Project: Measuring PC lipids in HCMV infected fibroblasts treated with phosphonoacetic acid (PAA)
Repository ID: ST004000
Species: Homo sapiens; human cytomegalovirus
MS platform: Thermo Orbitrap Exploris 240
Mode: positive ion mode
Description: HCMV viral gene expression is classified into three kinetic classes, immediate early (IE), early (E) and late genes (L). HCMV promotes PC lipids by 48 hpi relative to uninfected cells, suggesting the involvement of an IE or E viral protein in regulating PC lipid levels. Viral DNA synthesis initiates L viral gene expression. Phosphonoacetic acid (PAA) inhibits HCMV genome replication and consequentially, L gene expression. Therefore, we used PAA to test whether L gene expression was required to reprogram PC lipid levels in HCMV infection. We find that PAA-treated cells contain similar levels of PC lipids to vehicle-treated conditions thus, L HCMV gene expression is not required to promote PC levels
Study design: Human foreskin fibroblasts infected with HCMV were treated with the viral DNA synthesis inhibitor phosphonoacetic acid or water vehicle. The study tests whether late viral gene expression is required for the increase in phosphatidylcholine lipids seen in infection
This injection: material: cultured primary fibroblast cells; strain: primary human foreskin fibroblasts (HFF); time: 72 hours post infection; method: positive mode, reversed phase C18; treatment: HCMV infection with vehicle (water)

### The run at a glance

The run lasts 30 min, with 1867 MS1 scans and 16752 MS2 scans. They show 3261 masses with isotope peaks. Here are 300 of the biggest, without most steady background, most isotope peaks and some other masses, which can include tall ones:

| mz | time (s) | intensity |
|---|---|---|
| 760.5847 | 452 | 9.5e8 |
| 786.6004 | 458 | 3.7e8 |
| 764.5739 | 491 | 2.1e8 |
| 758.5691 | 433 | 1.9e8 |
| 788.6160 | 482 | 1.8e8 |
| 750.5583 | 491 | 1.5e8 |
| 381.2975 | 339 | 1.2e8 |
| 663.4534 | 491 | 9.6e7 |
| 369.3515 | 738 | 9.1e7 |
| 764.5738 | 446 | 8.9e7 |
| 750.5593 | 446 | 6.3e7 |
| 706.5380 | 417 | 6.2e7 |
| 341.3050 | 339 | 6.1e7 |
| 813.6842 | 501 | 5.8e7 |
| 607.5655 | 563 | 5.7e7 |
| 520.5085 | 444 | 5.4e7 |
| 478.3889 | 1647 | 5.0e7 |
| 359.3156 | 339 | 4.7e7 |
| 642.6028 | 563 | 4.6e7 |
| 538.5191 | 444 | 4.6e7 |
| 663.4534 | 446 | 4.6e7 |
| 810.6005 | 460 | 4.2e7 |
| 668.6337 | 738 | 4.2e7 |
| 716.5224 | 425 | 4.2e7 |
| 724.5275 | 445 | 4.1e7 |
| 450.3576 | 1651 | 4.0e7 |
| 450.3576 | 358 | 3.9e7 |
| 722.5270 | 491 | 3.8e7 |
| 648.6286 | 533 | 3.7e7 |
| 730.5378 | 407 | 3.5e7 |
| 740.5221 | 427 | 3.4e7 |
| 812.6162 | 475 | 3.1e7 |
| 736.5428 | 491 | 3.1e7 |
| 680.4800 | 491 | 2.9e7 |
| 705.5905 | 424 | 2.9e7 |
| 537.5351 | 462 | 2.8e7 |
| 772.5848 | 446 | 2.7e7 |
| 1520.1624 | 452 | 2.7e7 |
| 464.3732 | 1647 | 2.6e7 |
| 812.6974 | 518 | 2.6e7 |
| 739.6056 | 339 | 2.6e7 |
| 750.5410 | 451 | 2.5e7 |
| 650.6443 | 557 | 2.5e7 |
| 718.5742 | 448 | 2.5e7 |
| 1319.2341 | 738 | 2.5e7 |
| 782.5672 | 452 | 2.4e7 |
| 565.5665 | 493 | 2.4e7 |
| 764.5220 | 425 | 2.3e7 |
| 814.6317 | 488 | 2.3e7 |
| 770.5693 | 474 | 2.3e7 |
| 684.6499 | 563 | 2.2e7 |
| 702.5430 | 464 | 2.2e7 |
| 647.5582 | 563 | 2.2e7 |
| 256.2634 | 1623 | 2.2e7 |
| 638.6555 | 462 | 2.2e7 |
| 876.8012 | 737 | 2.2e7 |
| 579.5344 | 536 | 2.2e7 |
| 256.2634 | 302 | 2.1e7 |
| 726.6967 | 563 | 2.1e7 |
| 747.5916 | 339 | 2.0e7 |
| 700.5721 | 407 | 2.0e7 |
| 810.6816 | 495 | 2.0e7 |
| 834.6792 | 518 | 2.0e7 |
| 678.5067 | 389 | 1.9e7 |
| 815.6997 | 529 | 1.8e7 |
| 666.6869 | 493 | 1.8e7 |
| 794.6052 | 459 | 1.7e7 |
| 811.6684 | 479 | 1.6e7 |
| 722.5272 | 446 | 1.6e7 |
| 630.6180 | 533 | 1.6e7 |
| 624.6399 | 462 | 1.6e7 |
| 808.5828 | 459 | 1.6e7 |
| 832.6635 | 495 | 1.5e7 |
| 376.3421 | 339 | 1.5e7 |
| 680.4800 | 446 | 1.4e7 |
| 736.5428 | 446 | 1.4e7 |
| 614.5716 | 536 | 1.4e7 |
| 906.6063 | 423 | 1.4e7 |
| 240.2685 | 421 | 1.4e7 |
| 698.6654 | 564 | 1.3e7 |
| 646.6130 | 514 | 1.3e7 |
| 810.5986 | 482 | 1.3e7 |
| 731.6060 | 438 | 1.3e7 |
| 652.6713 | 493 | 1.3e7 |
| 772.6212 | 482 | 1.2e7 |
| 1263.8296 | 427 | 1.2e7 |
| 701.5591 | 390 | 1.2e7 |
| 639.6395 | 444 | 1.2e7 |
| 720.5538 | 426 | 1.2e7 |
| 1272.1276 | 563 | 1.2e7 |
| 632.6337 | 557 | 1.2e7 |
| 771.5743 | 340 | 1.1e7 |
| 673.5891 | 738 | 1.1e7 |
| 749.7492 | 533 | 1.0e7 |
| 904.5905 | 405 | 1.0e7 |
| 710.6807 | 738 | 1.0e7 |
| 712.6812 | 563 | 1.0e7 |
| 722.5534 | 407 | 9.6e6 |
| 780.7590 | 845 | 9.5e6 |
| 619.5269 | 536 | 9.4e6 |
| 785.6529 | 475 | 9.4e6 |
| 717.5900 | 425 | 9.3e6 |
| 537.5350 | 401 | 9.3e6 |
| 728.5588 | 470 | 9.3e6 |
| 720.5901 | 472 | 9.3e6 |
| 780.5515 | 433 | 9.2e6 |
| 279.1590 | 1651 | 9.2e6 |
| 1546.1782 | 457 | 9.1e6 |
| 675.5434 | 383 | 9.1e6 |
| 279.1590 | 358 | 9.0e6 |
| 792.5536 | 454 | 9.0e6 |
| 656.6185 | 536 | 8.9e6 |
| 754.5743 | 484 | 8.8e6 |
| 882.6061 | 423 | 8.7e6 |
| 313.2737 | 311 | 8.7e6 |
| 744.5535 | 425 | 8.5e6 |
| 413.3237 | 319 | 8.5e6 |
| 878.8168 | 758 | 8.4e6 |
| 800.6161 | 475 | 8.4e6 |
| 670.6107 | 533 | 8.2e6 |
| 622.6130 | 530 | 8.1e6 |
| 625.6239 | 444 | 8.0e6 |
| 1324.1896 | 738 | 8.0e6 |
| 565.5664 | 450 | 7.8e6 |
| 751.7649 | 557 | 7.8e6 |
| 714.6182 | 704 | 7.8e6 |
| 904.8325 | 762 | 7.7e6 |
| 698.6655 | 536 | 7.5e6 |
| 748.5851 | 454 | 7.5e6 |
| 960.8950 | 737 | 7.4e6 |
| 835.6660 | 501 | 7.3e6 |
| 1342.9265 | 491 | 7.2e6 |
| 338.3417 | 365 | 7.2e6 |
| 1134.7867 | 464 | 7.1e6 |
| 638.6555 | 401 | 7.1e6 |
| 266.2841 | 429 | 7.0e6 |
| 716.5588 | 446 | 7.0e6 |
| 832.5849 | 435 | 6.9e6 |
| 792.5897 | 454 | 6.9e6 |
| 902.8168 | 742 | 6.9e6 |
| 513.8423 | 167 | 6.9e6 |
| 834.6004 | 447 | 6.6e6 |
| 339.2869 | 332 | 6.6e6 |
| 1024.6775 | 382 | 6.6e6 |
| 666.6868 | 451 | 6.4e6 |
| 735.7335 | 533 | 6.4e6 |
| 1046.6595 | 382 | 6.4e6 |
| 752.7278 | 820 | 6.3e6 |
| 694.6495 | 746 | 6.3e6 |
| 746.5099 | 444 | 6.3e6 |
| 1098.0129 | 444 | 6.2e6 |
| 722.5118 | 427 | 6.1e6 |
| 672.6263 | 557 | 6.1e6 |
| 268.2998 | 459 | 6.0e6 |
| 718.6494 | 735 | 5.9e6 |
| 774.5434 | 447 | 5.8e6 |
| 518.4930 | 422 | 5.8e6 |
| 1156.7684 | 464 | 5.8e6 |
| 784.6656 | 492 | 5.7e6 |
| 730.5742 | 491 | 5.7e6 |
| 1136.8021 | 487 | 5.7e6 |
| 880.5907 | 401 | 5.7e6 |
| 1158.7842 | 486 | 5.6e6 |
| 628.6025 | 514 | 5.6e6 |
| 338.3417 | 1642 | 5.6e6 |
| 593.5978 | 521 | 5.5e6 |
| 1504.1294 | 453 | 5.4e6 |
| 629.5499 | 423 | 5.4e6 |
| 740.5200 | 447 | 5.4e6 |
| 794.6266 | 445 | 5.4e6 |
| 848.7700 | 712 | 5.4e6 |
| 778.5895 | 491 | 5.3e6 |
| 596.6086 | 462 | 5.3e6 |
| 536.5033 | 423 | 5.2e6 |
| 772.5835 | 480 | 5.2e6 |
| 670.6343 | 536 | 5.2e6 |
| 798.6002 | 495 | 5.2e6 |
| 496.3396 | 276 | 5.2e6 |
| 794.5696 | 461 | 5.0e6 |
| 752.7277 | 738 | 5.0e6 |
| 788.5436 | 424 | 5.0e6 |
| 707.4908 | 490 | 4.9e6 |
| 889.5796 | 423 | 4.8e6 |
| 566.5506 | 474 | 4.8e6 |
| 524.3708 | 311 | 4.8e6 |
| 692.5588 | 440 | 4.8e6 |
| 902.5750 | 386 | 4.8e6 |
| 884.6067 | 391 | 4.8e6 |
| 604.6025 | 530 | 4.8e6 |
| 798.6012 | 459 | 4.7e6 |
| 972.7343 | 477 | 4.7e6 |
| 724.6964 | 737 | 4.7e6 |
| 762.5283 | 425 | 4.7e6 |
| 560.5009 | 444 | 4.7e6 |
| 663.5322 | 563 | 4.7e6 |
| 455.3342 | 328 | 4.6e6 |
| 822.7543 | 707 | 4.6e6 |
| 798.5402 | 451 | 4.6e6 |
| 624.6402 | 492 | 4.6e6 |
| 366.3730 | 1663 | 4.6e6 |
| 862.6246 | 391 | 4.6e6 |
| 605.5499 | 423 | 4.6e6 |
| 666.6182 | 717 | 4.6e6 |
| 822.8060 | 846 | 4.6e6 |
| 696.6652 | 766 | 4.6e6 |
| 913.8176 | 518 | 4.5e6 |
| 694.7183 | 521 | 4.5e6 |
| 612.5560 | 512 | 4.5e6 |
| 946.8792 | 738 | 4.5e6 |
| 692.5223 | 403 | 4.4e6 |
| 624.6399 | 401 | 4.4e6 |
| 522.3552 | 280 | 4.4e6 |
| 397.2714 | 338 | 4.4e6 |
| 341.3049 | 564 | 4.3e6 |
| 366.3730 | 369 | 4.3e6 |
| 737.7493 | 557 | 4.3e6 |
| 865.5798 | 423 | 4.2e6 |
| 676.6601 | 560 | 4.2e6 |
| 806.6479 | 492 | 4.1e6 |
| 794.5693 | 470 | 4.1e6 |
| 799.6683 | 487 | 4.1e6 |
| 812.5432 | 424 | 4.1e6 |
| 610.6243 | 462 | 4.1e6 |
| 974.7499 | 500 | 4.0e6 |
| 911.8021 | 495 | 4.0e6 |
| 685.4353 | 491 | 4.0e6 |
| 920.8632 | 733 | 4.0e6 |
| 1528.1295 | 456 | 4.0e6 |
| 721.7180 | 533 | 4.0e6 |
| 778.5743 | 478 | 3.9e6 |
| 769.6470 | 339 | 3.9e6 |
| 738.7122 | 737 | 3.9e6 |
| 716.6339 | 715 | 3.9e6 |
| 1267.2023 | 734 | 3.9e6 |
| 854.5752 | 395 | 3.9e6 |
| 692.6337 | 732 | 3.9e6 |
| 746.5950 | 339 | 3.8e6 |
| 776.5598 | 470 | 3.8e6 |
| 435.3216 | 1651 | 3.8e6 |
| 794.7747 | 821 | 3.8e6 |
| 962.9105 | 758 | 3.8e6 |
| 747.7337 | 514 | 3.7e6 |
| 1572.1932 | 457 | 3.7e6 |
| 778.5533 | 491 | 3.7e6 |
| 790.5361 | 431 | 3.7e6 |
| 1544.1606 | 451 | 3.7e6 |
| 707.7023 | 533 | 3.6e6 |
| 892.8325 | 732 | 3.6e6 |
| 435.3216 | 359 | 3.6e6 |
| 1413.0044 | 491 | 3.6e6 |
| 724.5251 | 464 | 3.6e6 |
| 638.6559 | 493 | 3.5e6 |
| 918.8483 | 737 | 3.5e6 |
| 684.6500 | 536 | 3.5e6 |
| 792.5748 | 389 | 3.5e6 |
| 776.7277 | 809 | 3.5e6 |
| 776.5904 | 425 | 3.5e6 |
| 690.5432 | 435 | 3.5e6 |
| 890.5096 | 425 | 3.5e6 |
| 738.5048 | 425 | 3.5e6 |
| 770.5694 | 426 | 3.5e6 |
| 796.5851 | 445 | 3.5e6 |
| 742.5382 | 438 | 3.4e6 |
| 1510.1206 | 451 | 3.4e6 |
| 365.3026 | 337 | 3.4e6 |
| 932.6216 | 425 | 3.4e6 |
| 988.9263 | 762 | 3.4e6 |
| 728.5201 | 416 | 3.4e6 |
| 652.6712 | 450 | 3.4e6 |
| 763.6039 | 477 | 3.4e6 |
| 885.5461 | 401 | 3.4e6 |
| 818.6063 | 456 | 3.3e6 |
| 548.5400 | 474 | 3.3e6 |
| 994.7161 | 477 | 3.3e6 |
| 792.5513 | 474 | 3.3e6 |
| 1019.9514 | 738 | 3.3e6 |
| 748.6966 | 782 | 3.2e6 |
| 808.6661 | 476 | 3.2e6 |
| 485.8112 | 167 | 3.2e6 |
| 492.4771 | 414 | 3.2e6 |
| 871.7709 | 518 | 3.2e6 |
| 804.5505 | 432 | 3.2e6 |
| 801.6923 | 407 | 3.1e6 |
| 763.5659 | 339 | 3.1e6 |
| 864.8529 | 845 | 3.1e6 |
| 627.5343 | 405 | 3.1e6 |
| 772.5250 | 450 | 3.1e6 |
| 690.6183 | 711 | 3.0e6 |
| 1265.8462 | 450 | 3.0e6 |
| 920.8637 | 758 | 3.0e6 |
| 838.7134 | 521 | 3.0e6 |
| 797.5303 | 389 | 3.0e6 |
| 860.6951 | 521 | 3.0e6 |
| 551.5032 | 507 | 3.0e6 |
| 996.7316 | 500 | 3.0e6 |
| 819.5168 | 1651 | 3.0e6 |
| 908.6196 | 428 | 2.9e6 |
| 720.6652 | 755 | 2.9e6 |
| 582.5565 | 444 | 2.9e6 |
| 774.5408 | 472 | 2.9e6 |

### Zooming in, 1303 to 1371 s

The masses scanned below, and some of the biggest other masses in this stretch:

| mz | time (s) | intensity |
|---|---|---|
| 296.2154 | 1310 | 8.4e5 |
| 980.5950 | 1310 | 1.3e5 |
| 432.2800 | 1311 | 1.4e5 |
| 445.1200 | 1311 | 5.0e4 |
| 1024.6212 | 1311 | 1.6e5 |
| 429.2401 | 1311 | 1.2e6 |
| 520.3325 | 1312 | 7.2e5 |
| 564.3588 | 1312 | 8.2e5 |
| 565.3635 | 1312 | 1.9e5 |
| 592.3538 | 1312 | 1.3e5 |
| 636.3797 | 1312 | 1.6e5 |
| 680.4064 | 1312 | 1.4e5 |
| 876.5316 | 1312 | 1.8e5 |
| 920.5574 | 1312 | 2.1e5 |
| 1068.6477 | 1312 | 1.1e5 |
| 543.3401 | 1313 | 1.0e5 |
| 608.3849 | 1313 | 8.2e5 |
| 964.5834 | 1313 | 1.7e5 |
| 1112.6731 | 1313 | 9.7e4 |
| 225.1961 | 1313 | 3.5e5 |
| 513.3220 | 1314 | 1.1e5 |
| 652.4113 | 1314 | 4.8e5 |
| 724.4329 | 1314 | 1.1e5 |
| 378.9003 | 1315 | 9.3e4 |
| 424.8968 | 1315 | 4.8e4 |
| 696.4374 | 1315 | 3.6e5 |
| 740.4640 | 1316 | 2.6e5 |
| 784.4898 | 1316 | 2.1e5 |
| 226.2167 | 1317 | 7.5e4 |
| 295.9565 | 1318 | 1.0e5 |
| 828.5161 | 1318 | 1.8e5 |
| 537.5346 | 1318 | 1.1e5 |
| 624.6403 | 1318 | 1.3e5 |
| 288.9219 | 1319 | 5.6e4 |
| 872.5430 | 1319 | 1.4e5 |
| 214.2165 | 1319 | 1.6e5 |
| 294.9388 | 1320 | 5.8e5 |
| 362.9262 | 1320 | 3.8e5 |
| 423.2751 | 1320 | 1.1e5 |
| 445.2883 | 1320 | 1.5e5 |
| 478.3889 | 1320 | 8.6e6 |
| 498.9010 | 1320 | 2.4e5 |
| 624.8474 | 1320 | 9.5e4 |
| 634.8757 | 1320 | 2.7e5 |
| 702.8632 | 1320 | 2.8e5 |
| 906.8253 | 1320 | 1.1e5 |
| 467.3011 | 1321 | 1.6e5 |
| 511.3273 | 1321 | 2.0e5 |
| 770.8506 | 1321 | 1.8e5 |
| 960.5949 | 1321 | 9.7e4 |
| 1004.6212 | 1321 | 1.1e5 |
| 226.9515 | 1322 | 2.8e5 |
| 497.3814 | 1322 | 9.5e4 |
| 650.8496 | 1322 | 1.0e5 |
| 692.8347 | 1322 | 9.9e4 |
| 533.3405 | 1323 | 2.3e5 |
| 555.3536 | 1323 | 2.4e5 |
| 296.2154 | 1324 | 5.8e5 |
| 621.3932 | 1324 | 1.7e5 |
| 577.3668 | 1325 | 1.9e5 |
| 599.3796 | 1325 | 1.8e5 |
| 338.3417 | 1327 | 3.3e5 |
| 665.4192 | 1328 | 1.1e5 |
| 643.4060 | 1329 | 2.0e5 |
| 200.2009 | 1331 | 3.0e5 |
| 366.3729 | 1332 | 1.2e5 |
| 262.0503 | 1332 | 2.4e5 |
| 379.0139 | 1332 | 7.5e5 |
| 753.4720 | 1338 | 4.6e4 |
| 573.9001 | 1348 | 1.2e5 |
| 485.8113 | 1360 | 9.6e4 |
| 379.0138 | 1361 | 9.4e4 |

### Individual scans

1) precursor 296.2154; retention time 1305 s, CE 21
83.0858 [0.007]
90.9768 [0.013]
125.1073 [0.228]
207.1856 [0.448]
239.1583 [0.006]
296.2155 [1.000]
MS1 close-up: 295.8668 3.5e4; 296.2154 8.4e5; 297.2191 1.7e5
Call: Candidate ion formulas, none certain: C16H30N3S+ 0.82. Top candidate: [M+H]+ of C16H29N3S. Assuming C16H30N3S+: fragment formulas: 207.1856 C13H23N2+, 125.1073 C7H13N2+.

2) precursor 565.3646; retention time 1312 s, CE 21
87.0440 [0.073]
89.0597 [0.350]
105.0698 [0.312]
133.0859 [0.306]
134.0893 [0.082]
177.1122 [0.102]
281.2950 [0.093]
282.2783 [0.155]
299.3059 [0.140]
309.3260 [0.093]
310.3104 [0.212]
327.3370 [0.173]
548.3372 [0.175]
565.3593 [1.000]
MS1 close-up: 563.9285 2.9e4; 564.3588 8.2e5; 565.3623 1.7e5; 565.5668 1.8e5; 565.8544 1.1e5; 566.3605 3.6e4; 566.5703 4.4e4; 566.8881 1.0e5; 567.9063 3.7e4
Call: Precursor loses NH3 to 548.3372. The spectrum may be mixed.

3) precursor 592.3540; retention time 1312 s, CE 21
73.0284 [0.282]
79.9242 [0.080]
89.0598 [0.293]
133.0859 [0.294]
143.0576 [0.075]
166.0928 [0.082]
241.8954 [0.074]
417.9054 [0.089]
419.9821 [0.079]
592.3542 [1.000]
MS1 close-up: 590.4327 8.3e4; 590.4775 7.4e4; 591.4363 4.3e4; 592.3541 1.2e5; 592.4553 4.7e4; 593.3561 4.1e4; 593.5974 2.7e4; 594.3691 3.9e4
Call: The ion is C25H54NO14+. A better scan would help confirm this. Confidence 0.96.
Assigned peaks:
- 592.3542 C25H54NO14+ (precursor)
- 133.0859 C6H13O3+
- 89.0598 C4H9O2+
- 73.0284 C3H5O2+

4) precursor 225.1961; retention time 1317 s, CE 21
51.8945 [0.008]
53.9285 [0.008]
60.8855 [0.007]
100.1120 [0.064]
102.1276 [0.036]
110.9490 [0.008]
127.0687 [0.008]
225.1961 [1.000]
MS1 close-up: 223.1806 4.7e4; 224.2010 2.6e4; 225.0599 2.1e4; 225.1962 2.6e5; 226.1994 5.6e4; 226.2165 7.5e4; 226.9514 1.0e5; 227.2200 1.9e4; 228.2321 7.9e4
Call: Tentatively Dicyclohexylurea, O=C(NC1CCCCC1)NC1CCCCC1 (C13H24N2O, [M+H]+). Confidence 0.52.
Candidates for C13H24N2O [M+H]+, with the chance of each:
- Dicyclohexylurea, O=C(NC1CCCCC1)NC1CCCCC1, p=0.52
- something else, p=0.48
Assigned peaks:
- 225.1961 C13H25N2O+ (precursor)
- 102.1276 C6H16N+
- 100.1120 C6H14N+

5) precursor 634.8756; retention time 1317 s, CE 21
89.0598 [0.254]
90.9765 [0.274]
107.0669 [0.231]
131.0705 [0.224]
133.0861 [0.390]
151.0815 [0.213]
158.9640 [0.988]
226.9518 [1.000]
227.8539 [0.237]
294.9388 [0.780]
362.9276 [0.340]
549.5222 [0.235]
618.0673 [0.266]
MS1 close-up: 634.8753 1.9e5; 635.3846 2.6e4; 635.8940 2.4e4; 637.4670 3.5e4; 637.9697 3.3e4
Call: Likely salt cluster ion. Confidence 0.80.

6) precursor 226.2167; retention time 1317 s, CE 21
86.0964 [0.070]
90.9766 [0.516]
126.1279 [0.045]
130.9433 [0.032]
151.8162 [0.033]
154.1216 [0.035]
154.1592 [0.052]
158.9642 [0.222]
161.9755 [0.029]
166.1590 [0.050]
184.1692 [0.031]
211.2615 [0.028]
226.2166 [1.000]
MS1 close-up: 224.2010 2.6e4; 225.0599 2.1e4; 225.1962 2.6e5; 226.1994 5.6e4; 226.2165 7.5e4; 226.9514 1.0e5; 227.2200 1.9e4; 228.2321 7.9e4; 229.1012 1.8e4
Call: Tentative composition C14H28NO+. A better scan would help confirm this.

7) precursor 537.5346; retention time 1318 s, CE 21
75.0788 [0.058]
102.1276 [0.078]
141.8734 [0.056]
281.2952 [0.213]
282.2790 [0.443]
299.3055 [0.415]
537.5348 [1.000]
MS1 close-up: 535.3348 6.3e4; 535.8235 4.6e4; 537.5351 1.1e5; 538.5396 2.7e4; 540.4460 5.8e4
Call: [M+H]+ of C34H68N2O2; probably N-[2-(hexadecanoylamino)ethyl]hexadecanamide, CCCCCCCCCCCCCCCC(=O)NCCNC(=O)CCCCCCCCCCCCCCC or a near isomer. Confidence 0.71.
Assigned peaks:
- 537.5348 C34H69N2O2+ (precursor)
- 299.3055 C18H39N2O+
- 282.2790 C18H36NO+
- 281.2952 C18H37N2+
- 102.1276 C6H16N+

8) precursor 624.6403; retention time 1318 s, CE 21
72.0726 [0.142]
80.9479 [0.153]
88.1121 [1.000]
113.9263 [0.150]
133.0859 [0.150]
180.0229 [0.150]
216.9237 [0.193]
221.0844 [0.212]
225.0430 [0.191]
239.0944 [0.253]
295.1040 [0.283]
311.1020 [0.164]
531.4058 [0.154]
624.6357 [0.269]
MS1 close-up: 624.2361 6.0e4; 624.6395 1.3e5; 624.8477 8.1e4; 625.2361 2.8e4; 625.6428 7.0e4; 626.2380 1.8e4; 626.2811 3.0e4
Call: Not annotated. The spectrum may be mixed.

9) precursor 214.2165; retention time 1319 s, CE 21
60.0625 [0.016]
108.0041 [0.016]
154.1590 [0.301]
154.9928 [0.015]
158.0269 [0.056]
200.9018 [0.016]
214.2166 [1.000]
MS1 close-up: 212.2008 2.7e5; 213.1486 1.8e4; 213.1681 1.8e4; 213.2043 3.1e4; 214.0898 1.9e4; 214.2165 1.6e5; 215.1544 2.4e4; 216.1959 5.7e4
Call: Tentative composition C13H28NO+. Confidence 0.85.
Assigned peaks:
- 214.2166 C13H28NO+ (precursor)
- 154.1590 C10H20N+ (loss of C3H8O)

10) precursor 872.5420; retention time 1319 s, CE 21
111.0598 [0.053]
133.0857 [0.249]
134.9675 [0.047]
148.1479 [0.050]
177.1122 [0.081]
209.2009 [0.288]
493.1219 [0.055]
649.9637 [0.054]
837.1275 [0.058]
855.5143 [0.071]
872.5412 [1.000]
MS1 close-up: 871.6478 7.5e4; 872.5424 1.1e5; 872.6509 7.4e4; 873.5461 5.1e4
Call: Precursor loses NH3 to 855.5143.

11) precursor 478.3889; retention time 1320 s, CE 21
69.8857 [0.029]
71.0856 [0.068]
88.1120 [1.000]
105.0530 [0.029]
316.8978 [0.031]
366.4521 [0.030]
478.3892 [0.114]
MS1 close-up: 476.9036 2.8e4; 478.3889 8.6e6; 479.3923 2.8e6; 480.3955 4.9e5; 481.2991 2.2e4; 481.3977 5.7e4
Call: Tentative composition C29H52NO4+. Confidence 0.86. Class: Steroids and steroid derivatives.
Assigned peaks:
- 478.3892 C29H52NO4+ (precursor)
- 88.1120 C5H14N+
- 71.0856 C5H11+

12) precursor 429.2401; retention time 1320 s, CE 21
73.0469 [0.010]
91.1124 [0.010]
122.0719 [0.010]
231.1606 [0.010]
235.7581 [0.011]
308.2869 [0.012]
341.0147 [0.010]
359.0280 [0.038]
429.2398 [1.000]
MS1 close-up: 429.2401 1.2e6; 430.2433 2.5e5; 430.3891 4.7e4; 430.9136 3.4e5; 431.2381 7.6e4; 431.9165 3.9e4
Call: Likely siloxane background ion. A better scan would help confirm this. Confidence 0.93.

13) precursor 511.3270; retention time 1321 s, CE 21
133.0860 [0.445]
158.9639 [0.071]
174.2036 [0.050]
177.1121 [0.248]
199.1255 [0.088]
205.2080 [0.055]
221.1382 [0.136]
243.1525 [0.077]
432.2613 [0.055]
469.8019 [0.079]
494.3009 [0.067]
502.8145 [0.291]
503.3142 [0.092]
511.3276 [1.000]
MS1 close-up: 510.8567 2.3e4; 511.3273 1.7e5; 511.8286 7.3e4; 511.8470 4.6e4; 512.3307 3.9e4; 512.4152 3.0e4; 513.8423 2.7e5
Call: Precursor loses NH3 to 494.3009.

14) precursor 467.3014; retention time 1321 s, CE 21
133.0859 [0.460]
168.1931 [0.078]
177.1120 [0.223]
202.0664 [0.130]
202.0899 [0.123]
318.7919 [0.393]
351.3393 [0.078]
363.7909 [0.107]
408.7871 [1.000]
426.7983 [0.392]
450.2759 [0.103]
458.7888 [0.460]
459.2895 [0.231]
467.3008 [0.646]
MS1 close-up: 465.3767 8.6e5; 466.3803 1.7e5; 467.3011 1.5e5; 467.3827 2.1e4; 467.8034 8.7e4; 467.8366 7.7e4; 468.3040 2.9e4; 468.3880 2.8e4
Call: No annotation. The spectrum may be mixed.

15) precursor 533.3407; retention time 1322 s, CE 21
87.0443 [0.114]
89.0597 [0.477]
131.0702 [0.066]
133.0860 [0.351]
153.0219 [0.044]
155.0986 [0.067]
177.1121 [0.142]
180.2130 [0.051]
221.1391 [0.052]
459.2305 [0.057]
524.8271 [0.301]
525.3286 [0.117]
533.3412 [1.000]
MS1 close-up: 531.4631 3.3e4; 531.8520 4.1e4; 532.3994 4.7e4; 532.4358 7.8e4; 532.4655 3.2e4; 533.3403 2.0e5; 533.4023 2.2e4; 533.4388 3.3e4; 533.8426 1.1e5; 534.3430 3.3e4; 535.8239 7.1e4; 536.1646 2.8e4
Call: No annotation.

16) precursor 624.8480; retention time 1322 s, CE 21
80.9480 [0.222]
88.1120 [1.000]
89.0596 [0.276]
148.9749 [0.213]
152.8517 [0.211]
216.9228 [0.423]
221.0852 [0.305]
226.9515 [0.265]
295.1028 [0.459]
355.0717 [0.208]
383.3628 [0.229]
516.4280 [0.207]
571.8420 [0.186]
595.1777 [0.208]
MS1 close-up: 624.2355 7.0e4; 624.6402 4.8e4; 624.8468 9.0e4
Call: Unknown. The spectrum may be mixed.

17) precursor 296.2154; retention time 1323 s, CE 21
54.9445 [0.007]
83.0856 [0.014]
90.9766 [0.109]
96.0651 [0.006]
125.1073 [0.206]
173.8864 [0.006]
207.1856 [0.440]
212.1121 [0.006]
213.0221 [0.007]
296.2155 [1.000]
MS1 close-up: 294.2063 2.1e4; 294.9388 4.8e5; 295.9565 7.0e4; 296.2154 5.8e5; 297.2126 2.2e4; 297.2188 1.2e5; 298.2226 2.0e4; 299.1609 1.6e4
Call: Candidate ion formulas, none certain: C16H30N3S+ 0.71. Assuming C16H30N3S+: fragment formulas: 207.1856 C13H23N2+, 125.1073 C7H13N2+.

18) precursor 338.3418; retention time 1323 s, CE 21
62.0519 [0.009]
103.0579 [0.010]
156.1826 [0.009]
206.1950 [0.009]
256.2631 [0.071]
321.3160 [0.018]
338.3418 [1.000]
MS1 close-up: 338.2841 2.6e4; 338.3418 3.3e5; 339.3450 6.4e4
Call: Tentative composition C22H44NO+. Confidence 0.87.
Candidates for C22H43NO [M+H]+, with the chance of each:
- N-cyclohexylhexadecanamide, CCCCCCCCCCCCCCCC(=O)NC1CCCCC1, p=0.20
- something else, p=0.80
Assigned peaks:
- 338.3418 C22H44NO+ (precursor)
- 321.3160 C22H41O+ (loss of NH3)
- 256.2631 C16H34NO+ (loss of C6H10)

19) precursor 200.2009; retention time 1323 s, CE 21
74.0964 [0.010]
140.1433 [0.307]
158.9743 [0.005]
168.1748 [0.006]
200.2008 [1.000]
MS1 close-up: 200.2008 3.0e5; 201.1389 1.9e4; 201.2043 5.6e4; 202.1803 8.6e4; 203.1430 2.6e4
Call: C12H26NO+; most likely C12H25NO as [M+H]+. No structure assigned. Confidence 0.76.
Assigned peaks:
- 200.2008 C12H26NO+ (precursor)
- 140.1433 C9H18N+ (loss of C3H8O)

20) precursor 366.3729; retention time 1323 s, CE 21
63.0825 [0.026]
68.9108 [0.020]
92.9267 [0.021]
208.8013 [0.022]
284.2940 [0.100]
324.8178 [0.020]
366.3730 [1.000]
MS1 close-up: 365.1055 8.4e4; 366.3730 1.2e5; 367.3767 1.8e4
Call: Tentative composition C24H48NO+.

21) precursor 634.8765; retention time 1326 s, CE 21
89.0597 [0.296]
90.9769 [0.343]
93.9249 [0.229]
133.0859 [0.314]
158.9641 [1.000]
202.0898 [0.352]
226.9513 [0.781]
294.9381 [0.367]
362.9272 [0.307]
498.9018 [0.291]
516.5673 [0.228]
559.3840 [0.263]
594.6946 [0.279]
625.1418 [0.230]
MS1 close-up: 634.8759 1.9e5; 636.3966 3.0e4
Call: Likely salt cluster ion. Confidence 0.65.

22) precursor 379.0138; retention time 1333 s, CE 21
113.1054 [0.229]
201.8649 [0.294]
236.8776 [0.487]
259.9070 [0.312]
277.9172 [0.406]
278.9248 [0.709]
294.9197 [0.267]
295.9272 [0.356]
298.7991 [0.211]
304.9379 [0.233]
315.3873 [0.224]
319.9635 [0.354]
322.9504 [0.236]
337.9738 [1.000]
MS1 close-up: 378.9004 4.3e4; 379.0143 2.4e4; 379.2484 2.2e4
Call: Likely inorganic or metal-containing ion. Confidence 0.65. The spectrum may be mixed.

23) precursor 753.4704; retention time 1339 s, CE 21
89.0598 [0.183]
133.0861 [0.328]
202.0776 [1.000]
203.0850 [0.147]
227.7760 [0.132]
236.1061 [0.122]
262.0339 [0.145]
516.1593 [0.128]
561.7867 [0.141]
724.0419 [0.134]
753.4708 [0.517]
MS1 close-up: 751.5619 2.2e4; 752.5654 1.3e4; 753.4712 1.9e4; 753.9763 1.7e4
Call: No confident match or formula.

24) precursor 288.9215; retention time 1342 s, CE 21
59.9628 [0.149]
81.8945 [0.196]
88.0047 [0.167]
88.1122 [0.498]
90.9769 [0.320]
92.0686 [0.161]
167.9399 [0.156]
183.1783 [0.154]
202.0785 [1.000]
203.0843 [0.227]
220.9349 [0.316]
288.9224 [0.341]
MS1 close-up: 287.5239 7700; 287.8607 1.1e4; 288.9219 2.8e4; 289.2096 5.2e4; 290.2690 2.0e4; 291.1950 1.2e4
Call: Likely inorganic or metal-containing ion. A better scan would help confirm this. Confidence 0.78. The spectrum may be mixed.

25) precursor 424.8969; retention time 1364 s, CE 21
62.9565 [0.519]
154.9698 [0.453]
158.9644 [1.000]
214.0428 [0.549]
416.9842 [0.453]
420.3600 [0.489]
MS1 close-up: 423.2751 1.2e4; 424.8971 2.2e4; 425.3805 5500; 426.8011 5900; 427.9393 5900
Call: Likely inorganic or metal-containing ion. Confidence 0.65.

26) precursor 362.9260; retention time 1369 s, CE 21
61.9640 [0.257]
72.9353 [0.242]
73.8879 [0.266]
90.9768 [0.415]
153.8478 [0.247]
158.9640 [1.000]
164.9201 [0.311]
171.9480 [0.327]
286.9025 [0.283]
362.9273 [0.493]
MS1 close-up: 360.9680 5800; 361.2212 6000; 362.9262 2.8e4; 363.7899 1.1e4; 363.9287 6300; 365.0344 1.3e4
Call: Likely salt cluster ion. Confidence 0.65.

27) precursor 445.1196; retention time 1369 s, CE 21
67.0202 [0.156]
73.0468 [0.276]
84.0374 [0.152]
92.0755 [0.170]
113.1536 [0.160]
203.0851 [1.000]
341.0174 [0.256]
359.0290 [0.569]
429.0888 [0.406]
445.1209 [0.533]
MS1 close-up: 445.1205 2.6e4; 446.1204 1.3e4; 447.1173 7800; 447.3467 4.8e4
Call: Likely siloxane background ion. Confidence 0.95.

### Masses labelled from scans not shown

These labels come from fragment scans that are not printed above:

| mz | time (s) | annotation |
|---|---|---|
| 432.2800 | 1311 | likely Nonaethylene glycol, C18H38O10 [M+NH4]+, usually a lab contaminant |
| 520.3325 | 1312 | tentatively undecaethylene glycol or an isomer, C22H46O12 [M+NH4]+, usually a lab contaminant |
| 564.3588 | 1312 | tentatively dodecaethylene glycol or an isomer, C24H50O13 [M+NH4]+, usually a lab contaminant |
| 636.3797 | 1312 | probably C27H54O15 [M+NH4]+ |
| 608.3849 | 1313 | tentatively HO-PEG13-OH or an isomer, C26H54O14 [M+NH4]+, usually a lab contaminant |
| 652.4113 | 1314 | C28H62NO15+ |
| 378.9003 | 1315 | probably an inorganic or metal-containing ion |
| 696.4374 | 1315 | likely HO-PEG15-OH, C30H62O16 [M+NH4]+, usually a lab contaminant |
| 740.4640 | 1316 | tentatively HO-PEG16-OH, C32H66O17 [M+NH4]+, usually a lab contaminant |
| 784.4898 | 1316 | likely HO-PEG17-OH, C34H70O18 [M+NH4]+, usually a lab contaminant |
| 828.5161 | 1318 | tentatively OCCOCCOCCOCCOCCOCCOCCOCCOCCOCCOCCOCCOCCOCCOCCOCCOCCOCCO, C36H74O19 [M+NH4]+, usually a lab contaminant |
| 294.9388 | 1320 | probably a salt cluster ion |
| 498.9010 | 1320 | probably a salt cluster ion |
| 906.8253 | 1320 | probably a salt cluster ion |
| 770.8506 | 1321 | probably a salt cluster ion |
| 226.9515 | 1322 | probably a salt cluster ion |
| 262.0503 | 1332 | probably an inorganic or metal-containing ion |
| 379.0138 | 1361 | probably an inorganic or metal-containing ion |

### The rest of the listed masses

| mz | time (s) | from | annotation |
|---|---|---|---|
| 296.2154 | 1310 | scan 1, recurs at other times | unknown (perhaps background, or a peak's tail) |
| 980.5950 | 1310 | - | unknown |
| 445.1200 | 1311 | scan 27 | probably a siloxane background ion |
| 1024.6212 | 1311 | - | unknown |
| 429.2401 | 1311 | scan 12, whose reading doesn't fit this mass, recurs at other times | unknown (perhaps background, or a peak's tail) |
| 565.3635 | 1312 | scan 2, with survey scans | probably an isotope peak of 564.3588 |
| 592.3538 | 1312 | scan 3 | probably C25H54NO14+ |
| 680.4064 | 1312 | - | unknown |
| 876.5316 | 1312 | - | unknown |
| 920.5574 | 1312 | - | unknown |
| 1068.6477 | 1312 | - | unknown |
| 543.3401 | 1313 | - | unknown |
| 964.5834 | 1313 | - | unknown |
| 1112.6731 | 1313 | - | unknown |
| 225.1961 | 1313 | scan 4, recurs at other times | tentatively Dicyclohexylurea, C13H24N2O [M+H]+, usually a lab contaminant (perhaps background, or a peak's tail) |
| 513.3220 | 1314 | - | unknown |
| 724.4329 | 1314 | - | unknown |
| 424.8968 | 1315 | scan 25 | probably an inorganic or metal-containing ion |
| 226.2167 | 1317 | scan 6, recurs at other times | tentatively C14H28NO+ (perhaps background, or a peak's tail) |
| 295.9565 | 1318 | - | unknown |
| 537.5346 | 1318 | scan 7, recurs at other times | likely N-[2-(hexadecanoylamino)ethyl]hexadecanamide or an isomer, C34H68N2O2 [M+H]+, usually a lab contaminant (perhaps background, or a peak's tail) |
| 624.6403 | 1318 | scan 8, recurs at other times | unknown (perhaps background, or a peak's tail) |
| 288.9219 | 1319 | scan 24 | probably an inorganic or metal-containing ion |
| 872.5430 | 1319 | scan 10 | unknown |
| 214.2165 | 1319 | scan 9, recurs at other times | tentatively C13H28NO+ (perhaps background, or a peak's tail) |
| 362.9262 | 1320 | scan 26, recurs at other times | probably a salt cluster ion (perhaps background, or a peak's tail) |
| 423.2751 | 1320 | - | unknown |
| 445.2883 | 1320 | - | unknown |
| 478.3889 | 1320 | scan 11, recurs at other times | tentatively C29H52NO4+ (perhaps background, or a peak's tail) |
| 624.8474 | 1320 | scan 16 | unknown |
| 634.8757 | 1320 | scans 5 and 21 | probably a salt cluster ion |
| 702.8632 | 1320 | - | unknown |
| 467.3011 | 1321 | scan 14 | unknown |
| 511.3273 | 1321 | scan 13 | unknown |
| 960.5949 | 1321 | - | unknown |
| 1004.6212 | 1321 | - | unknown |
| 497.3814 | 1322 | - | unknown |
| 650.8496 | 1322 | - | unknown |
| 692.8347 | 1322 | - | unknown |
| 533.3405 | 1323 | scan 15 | unknown |
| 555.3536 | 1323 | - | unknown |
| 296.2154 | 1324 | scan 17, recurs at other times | unknown (perhaps background, or a peak's tail) |
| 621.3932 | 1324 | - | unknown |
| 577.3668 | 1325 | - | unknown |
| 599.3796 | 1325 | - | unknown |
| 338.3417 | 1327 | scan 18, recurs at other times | tentatively C22H44NO+ (perhaps background, or a peak's tail) |
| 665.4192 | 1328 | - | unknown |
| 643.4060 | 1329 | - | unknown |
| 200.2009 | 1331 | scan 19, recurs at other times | probably C12H25NO [M+H]+ (perhaps background, or a peak's tail) |
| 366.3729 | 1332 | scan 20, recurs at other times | tentatively C24H48NO+ (perhaps background, or a peak's tail) |
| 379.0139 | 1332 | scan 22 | probably an inorganic or metal-containing ion |
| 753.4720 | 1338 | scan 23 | unknown |
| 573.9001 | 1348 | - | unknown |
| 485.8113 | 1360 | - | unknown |